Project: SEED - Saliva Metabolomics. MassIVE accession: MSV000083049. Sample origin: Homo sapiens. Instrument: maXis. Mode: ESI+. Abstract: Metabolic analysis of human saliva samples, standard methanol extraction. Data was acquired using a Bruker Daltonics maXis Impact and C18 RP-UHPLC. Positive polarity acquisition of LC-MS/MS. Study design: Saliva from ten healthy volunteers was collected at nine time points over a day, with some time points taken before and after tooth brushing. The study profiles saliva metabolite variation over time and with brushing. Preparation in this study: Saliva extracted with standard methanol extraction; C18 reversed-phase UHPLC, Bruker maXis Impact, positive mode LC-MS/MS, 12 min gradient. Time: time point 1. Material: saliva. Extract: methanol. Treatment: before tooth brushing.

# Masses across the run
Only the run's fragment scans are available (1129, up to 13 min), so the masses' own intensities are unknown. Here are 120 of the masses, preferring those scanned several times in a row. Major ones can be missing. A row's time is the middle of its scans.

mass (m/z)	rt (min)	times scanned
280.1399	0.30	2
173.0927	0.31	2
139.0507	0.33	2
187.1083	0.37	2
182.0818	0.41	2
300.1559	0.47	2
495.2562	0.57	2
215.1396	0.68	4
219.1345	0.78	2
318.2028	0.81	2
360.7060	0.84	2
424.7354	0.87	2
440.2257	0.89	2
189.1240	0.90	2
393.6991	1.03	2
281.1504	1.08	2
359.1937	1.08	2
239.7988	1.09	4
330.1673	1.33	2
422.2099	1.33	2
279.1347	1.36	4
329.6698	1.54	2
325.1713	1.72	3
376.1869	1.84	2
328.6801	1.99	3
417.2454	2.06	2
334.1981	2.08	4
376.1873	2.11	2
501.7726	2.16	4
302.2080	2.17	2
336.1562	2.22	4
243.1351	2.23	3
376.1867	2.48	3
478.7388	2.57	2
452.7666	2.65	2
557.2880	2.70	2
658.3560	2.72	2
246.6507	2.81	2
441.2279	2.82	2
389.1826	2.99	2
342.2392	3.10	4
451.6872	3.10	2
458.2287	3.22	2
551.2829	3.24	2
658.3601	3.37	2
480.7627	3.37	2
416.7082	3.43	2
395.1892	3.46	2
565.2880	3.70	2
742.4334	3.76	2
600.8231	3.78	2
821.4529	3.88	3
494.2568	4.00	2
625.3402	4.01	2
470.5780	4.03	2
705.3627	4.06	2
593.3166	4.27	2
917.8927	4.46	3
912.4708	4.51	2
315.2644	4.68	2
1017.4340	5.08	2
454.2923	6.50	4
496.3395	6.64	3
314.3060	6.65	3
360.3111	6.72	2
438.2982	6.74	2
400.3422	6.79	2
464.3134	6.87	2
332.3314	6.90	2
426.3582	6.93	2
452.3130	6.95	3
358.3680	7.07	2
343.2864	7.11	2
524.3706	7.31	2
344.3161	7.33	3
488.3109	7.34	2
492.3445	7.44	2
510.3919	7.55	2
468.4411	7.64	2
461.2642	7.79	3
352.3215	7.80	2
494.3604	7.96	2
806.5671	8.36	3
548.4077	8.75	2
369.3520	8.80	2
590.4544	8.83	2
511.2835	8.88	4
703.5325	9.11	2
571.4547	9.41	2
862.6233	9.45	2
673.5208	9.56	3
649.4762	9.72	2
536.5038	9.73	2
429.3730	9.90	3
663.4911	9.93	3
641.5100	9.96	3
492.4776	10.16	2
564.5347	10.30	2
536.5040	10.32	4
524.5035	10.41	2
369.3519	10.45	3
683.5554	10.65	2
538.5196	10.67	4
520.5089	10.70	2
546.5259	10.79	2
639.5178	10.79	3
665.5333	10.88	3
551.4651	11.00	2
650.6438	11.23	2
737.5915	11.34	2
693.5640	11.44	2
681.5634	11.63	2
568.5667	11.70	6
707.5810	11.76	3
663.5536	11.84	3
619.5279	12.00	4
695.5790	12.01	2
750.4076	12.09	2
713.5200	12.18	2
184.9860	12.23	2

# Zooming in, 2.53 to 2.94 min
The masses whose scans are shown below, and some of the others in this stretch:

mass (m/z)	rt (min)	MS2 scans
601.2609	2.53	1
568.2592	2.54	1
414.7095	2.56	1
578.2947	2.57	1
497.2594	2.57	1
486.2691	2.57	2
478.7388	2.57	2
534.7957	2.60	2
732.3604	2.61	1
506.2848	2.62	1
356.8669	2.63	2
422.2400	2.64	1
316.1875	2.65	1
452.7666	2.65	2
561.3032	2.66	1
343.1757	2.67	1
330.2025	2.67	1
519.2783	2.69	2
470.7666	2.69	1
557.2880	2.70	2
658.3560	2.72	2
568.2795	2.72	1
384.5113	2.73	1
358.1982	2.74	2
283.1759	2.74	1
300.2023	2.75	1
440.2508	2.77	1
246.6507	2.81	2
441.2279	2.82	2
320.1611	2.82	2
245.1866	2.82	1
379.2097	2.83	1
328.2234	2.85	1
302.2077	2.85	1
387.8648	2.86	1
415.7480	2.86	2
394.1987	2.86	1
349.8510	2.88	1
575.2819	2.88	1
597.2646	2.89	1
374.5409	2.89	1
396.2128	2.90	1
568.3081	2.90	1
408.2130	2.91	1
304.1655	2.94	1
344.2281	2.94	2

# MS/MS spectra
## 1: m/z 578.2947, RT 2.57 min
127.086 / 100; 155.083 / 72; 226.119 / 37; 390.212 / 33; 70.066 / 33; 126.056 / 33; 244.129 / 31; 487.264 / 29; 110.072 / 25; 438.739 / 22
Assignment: By mass alone: 126.056 C6H8NO2+, 70.066 C4H8N+. Possible markers: 70.066 (proline immonium). No formula scored well. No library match.

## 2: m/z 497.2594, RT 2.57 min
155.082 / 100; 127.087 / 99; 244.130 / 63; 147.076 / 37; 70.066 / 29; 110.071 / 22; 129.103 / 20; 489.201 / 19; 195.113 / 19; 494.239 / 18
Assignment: By mass alone: 147.076 C5H11N2O3+, 129.103 C6H13N2O+, 110.071 C5H8N3+, 70.066 C4H8N+. Possible markers: 110.071 (histidine immonium), 70.066 (proline immonium). No formula scored well. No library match.

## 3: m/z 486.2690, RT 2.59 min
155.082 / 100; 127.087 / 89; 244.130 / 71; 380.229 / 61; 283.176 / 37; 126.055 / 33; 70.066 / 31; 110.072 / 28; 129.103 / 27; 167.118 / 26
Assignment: By mass alone: 129.103 C6H13N2O+, 126.055 C6H8NO2+, 110.072 C5H8N3+, 70.066 C4H8N+. Possible markers: 110.072 (histidine immonium), 70.066 (proline immonium). No formula scored well. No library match.

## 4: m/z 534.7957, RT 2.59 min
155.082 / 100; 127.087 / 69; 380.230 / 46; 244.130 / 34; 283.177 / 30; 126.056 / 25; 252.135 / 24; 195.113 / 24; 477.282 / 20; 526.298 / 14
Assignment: By mass alone: 155.082 C7H11N2O2+, 127.087 C6H11N2O+, 126.056 C6H8NO2+. No formula scored well. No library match.

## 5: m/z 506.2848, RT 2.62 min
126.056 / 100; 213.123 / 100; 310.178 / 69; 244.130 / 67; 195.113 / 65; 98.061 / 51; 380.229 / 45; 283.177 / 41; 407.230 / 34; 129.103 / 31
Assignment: By mass alone: 129.103 C6H13N2O+, 126.056 C6H8NO2+, 98.061 C5H8NO+. No formula scored well. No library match.

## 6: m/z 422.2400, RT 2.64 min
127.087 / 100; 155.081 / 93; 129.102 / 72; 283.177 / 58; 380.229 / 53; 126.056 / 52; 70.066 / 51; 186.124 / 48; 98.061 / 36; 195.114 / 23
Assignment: Precursor loses C2H2O to 380.229. Ion formula probably C20H32N5O5+. Another ion of the same compound would help confirm this.

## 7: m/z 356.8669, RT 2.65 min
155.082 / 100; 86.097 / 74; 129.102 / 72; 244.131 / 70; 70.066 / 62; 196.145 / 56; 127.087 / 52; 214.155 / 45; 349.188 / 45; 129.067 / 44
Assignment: By mass alone: 127.087 C6H11N2O+, 86.097 C5H12N+, 70.066 C4H8N+. Possible markers: 86.097 (leucine or isoleucine immonium), 70.066 (proline immonium). No formula scored well. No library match.

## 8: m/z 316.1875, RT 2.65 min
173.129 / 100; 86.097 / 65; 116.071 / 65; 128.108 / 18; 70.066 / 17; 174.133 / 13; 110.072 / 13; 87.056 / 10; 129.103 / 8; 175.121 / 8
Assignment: Likely formula C14H25N3O5 ([M+H]+, ion C14H26N3O5+). Likely class: Carboxylic acids and derivatives.
Chance of each structure for C14H25N3O5 [M+H]+:
- 22% Ser-Ile-Pro, CCC(C)C(NC(=O)C(N)CO)C(=O)N1CCCC1C(=O)O
- 17% Ser-Leu-Pro, CC(C)CC(NC(=O)C(N)CO)C(=O)N1CCCC1C(=O)O
- 61% other

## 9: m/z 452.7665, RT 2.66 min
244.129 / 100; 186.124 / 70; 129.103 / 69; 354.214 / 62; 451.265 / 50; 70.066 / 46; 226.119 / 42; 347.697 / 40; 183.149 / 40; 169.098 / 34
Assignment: By mass alone: 129.103 C6H13N2O+, 70.066 C4H8N+. Possible markers: 70.066 (proline immonium). No formula scored well. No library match.

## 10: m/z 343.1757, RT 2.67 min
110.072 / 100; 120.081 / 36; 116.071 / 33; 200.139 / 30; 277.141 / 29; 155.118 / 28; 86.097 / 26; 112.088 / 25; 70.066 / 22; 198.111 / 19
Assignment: By mass alone: 120.081 C8H10N+, 116.071 C5H10NO2+, 86.097 C5H12N+, 70.066 C4H8N+. Possible markers: 120.081 (phenylalanine immonium), 86.097 (leucine or isoleucine immonium), 70.066 (proline immonium). No formula scored well. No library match.

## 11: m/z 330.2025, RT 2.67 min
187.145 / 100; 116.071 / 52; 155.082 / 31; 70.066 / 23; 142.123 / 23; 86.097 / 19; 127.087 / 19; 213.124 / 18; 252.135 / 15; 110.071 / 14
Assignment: Peaks explained: 187.145 C9H19N2O2+, 155.082 C7H11N2O2+, 116.071 C5H10NO2+, 70.066 C4H8N+. Likely formula C15H27N3O5 ([M+H]+, ion C15H28N3O5+). Likely class: Carboxylic acids and derivatives.
Chance of each structure for C15H27N3O5 [M+H]+:
- 16% Ile-Thr-Pro, CCC(C)C(N)C(=O)NC(C(=O)N1CCCC1C(=O)O)C(C)O
- 15% Thr-Ile-Pro, CCC(C)C(NC(=O)C(N)C(C)O)C(=O)N1CCCC1C(=O)O
- 9% Leu-Thr-Pro, CC(C)CC(N)C(=O)NC(C(=O)N1CCCC1C(=O)O)C(C)O
- 8% Thr-Leu-Pro, CC(C)CC(NC(=O)C(N)C(C)O)C(=O)N1CCCC1C(=O)O
- 52% other

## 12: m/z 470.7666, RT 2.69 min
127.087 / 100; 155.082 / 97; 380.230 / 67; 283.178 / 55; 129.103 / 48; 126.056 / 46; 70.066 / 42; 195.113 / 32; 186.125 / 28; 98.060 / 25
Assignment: By mass alone: 129.103 C6H13N2O+, 127.087 C6H11N2O+, 126.056 C6H8NO2+, 70.066 C4H8N+. Possible markers: 70.066 (proline immonium). No formula scored well. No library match.

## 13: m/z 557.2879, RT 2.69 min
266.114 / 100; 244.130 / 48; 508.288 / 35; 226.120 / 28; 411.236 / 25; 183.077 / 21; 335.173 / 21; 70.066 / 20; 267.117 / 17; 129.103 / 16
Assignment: By mass alone: 129.103 C6H13N2O+, 70.066 C4H8N+. Possible markers: 70.066 (proline immonium). No formula scored well. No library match.

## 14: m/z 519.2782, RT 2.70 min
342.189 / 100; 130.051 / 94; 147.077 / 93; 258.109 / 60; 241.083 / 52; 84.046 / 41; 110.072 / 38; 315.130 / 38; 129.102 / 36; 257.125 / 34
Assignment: By mass alone: 147.077 C5H11N2O3+, 130.051 C5H8NO3+. No formula scored well. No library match.

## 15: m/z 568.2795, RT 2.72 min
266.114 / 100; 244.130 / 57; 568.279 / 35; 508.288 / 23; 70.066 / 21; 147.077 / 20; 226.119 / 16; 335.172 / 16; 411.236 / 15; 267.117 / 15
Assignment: By mass alone: 147.077 C5H11N2O3+, 70.066 C4H8N+. Possible markers: 70.066 (proline immonium). No formula scored well. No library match.

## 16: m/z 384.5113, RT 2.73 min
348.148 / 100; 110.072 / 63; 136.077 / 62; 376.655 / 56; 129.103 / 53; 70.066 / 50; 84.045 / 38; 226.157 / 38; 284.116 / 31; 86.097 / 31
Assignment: By mass alone: 136.077 C8H10NO+, 129.103 C6H13N2O+, 86.097 C5H12N+, 84.045 C4H6NO+, 70.066 C4H8N+. Possible markers: 136.077 (tyrosine immonium), 86.097 (leucine or isoleucine immonium), 84.045 (glutamate or glutamine fragment). No formula scored well. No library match.

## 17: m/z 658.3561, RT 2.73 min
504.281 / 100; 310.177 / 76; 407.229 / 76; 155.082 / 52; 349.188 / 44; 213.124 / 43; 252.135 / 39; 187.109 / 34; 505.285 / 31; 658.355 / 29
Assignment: Likely formula C32H47N7O8 ([M+H]+, ion C32H48N7O8+). Likely class: Polypeptides.
Chance of each structure for C32H47N7O8 [M+H]+:
- 18% NCC(=O)N1CCCC1C(=O)N1CCCC1C(=O)N1CCCC1C(=O)N1CCCC1C(=O)N1CCCC1C(=O)N1CCCC1C(=O)O (in silico)
- 82% other

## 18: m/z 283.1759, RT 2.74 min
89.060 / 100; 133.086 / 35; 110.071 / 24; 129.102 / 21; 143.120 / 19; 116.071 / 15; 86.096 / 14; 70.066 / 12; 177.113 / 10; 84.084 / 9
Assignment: By mass alone: 116.071 C5H10NO2+, 110.071 C5H8N3+, 89.060 C4H9O2+, 86.096 C5H12N+, 70.066 C4H8N+. Possible markers: 110.071 (histidine immonium), 89.060 (polyethylene glycol unit). Formula candidates: C13H23N4O3+, score 0.30. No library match.

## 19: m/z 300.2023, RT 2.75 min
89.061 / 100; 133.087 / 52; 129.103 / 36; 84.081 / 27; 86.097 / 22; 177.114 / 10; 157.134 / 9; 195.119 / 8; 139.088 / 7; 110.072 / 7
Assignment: Ion formula probably C12H30NO7+. A better scan would help confirm this.

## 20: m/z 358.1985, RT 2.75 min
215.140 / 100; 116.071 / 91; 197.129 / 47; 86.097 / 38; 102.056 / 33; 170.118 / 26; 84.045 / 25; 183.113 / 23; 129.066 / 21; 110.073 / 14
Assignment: Fragments: 215.140 C10H19N2O3+, 116.071 C5H10NO2+. Likely formula C16H27N3O6 ([M+H]+, ion C16H28N3O6+). Likely class: Carboxylic acids and derivatives.
Chance of each structure for C16H27N3O6 [M+H]+:
- 16% Glu-Leu-Pro, CC(C)CC(NC(=O)C(N)CCC(=O)O)C(=O)N1CCCC1C(=O)O
- 5% Glu-Ile-Pro, CCC(C)C(NC(=O)C(N)CCC(=O)O)C(=O)N1CCCC1C(=O)O
- 79% other

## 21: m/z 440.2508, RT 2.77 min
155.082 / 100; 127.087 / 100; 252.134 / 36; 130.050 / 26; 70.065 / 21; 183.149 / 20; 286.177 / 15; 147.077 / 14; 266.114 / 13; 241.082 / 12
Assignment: Ion formula probably C20H34N5O6+. The call may need more than this one scan.
Chance of each structure for C20H33N5O6 [M+H]+:
- 10% CC(NC(=O)C1CCCN1C(=O)CNC(=O)C(NC(=O)C1CCCN1)C(C)C)C(=O)O (in silico)
- 90% other

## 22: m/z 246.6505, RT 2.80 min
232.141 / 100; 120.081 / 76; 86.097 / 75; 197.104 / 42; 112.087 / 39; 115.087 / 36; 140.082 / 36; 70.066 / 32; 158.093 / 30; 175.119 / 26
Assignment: No formula scored well. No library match.

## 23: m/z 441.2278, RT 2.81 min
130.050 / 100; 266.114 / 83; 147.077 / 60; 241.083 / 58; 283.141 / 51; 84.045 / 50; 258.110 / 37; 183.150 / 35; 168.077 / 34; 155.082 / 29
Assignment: By mass alone: 168.077 C7H10N3O2+, 155.082 C7H11N2O2+, 147.077 C5H11N2O3+, 130.050 C5H8NO3+, 84.045 C4H6NO+. Possible markers: 84.045 (glutamate or glutamine fragment). Formula candidates: C19H33N6O4S+, score 0.09. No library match.

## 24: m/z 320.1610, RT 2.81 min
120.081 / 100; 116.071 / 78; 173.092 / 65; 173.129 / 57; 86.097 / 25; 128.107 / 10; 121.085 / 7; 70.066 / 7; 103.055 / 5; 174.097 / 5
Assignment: Fragment formulas: 173.129 C8H17N2O2+, 173.092 C7H13N2O3+, 128.107 C7H14NO+, 120.081 C8H10N+, 116.071 C5H10NO2+, 86.097 C5H12N+. [M+H]+ of C16H21N3O4; probably Phe-Gly-Pro, NC(Cc1ccccc1)C(=O)NCC(=O)N1CCCC1C(=O)O or a near isomer. Likely class: Carboxylic acids and derivatives.

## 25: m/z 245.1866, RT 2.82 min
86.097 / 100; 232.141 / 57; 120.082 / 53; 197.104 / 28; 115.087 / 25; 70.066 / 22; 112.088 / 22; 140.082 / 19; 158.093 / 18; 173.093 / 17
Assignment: Ion formula probably C12H25N2O3+. Likely class: Carboxylic acids and derivatives.

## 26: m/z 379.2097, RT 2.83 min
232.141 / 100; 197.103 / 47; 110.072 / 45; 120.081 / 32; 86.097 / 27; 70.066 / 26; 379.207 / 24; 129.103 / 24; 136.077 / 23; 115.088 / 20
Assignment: Assigned product ions: 232.141 C8H18N5O3+, 197.103 C8H13N4O2+, 110.072 C5H8N3+. Likely formula C17H26N6O4 ([M+H]+, ion C17H27N6O4+).
Chance of each structure for C17H26N6O4 [M+H]+:
- 20% Arg-Gly-Phe, NC(N)=NCCCC(N)C(=O)NCC(=O)NC(Cc1ccccc1)C(=O)O
- 19% Gly-Phe-Arg, NCC(=O)NC(Cc1ccccc1)C(=O)NC(CCCN=C(N)N)C(=O)O
- 17% Phe-Gly-Arg, NC(N)=NCCCC(NC(=O)CNC(=O)C(N)Cc1ccccc1)C(=O)O
- 9% Phe-Arg-Gly, NC(N)=NCCCC(NC(=O)C(N)Cc1ccccc1)C(=O)NCC(=O)O
- 5% Gly-Arg-Phe, NCC(=O)NC(CCCN=C(N)N)C(=O)NC(Cc1ccccc1)C(=O)O
- 30% other

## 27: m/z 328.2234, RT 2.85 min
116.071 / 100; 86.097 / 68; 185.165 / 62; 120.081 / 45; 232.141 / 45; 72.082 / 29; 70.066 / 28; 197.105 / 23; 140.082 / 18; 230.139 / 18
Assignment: Fragments: 185.165 C10H21N2O+, 120.081 C8H10N+, 116.071 C5H10NO2+, 86.097 C5H12N+. Likely formula C16H29N3O4 ([M+H]+, ion C16H30N3O4+).
Chance of each structure for C16H29N3O4 [M+H]+:
- 16% Leu-Val-Pro, CC(C)CC(N)C(=O)NC(C(=O)N1CCCC1C(=O)O)C(C)C
- 12% Val-Ile-Pro, CCC(C)C(NC(=O)C(N)C(C)C)C(=O)N1CCCC1C(=O)O
- 9% Ile-Val-Pro, CCC(C)C(N)C(=O)NC(C(=O)N1CCCC1C(=O)O)C(C)C
- 7% Val-Leu-Pro, CC(C)CC(NC(=O)C(N)C(C)C)C(=O)N1CCCC1C(=O)O
- 3% CCCC(N)C(=O)NC(C(=O)N1CCCC1C(=O)O)C(C)CC (in silico)
- 53% other

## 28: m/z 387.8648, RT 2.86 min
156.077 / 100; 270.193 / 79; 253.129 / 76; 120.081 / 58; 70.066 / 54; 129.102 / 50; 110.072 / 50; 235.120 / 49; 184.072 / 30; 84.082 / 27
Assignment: By mass alone: 156.077 C6H10N3O2+, 120.081 C8H10N+, 84.082 C5H10N+, 70.066 C4H8N+. Possible markers: 120.081 (phenylalanine immonium), 84.082 (lysine or pipecolate immonium), 70.066 (proline immonium). No formula scored well. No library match.

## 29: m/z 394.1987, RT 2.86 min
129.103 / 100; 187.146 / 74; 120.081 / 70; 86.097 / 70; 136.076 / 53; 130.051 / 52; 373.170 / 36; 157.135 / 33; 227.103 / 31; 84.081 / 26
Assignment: By mass alone: 130.051 C5H8NO3+, 129.103 C6H13N2O+, 120.081 C8H10N+, 86.097 C5H12N+, 84.081 C5H10N+. Possible markers: 120.081 (phenylalanine immonium), 86.097 (leucine or isoleucine immonium), 84.081 (lysine or pipecolate immonium). No formula scored well. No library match.

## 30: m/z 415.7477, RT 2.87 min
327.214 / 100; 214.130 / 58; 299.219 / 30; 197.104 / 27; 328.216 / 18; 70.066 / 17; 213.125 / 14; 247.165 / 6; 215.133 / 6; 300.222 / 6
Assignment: By mass alone: 70.066 C4H8N+. Possible markers: 70.066 (proline immonium). No formula scored well. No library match.

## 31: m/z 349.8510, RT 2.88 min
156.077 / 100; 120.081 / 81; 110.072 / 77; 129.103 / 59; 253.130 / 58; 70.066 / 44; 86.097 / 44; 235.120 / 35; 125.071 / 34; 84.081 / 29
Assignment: By mass alone: 120.081 C8H10N+, 86.097 C5H12N+, 84.081 C5H10N+, 70.066 C4H8N+. Possible markers: 120.081 (phenylalanine immonium), 86.097 (leucine or isoleucine immonium), 84.081 (lysine or pipecolate immonium). No formula scored well. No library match.

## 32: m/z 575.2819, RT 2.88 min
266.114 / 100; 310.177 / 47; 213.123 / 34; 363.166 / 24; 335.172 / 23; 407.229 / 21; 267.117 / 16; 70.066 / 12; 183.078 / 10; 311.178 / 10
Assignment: Likely formula C27H38N6O8 ([M+H]+, ion C27H39N6O8+).
Chance of each structure for C27H38N6O8 [M+H]+:
- 23% O=C1CCC(C(=O)NCC(=O)N2CCCC2C(=O)N2CCCC2C(=O)N2CCCC2C(=O)N2CCCC2C(=O)O)N1 (in silico)
- 77% other

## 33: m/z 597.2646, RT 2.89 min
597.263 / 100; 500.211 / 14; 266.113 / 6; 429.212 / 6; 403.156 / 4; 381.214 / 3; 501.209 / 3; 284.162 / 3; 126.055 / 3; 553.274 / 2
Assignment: Comes out with scan 32, and the two masses fit one molecule, C27H38N6O8, as [M+H]+ there and [M+Na]+ here. That would make the ion C27H38N6NaO8+.

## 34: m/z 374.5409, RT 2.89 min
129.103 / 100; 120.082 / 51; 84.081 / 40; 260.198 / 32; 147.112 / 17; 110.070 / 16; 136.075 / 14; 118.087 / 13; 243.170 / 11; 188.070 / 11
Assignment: By mass alone: 129.103 C6H13N2O+, 120.082 C8H10N+, 118.087 C5H12NO2+, 84.081 C5H10N+. Possible markers: 120.082 (phenylalanine immonium), 84.081 (lysine or pipecolate immonium). No formula scored well. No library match.

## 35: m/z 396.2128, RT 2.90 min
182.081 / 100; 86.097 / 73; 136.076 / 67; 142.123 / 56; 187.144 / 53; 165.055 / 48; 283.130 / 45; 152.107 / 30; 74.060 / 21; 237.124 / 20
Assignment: Assigned ions: 187.144 C9H19N2O2+, 182.081 C9H12NO3+, 165.055 C9H9O3+, 142.123 C8H16NO+, 136.076 C8H10NO+, 86.097 C5H12N+. Tentatively Ile-Thr-Tyr, CCC(C)C(N)C(=O)NC(C(=O)NC(Cc1ccc(O)cc1)C(=O)O)C(C)O or a related isomer (C19H29N3O6, [M+H]+). Likely class: Polypeptides.

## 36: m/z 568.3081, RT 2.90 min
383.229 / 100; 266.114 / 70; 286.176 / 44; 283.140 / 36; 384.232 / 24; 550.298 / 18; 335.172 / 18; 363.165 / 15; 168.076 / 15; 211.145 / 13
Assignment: Precursor loses H2O to 550.298. No formula scored well. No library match.

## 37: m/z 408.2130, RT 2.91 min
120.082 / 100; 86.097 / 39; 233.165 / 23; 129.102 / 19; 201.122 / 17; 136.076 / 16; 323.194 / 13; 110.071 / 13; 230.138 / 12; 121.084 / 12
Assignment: Assigned product ions: 233.165 C14H21N2O+, 136.076 C8H10NO+, 129.102 C6H13N2O+, 120.082 C8H10N+, 110.071 C5H8N3+, 86.097 C5H12N+. Likely formula C20H29N3O6 ([M+H]+, ion C20H30N3O6+).
Chance of each structure for C20H29N3O6 [M+H]+:
- 13% Phe-Leu-Glu, CC(C)CC(NC(=O)C(N)Cc1ccccc1)C(=O)NC(CCC(=O)O)C(=O)O
- 12% Leu-Phe-Glu, CC(C)CC(N)C(=O)NC(Cc1ccccc1)C(=O)NC(CCC(=O)O)C(=O)O
- 9% Phe-Glu-Ile, CCC(C)C(NC(=O)C(CCC(=O)O)NC(=O)C(N)Cc1ccccc1)C(=O)O
- 6% Phe-Ile-Glu, CCC(C)C(NC(=O)C(N)Cc1ccccc1)C(=O)NC(CCC(=O)O)C(=O)O
- 3% COC(=O)CC(NC(=O)C(Cc1ccccc1)NC(=O)C(N)CC(C)C)C(=O)O (in silico)
- 57% other

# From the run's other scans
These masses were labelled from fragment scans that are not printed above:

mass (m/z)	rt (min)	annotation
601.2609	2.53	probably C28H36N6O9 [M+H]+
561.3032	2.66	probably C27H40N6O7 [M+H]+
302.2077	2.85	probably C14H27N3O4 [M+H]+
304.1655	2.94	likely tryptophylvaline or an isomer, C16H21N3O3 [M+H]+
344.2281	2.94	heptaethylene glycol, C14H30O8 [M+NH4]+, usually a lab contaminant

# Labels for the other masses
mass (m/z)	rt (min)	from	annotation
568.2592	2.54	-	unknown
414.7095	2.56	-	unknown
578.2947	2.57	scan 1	unknown
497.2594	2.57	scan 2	unknown
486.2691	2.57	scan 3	unknown
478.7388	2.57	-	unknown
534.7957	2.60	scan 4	unknown
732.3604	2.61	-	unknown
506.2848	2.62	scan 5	unknown
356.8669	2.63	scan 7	unknown
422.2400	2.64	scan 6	tentatively C20H32N5O5+
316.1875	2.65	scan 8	probably C14H25N3O5 [M+H]+
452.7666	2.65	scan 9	unknown
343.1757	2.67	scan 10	unknown
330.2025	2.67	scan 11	probably C15H27N3O5 [M+H]+
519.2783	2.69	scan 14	unknown
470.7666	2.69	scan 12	unknown
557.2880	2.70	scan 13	unknown
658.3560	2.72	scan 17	probably C32H47N7O8 [M+H]+
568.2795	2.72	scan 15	unknown
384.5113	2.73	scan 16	unknown
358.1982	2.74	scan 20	probably C16H27N3O6 [M+H]+
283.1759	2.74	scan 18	unknown
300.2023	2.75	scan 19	tentatively C12H30NO7+, in a PEG-type series, so probably a contaminant
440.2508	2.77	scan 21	tentatively C20H34N5O6+
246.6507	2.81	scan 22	unknown
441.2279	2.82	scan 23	unknown
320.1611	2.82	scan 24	likely Phe-Gly-Pro or an isomer, C16H21N3O4 [M+H]+
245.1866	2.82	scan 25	tentatively C12H25N2O3+
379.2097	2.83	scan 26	probably C17H26N6O4 [M+H]+
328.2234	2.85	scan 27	probably C16H29N3O4 [M+H]+
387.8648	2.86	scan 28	unknown
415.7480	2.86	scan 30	unknown
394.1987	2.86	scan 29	unknown
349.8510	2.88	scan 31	unknown
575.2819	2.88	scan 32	probably C27H38N6O8 [M+H]+
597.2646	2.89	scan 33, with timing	probably [M+Na]+ of the molecule that gives 575.2819 (C27H38N6O8)
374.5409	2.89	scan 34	unknown
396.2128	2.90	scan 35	tentatively Ile-Thr-Tyr or an isomer, C19H29N3O6 [M+H]+
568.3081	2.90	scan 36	unknown
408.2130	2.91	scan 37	probably C20H29N3O6 [M+H]+

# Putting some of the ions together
- At 2.88 min, 2 masses probably come from one molecule, C27H38N6O8: 575.2819 [M+H]+ and 597.2646 [M+Na]+.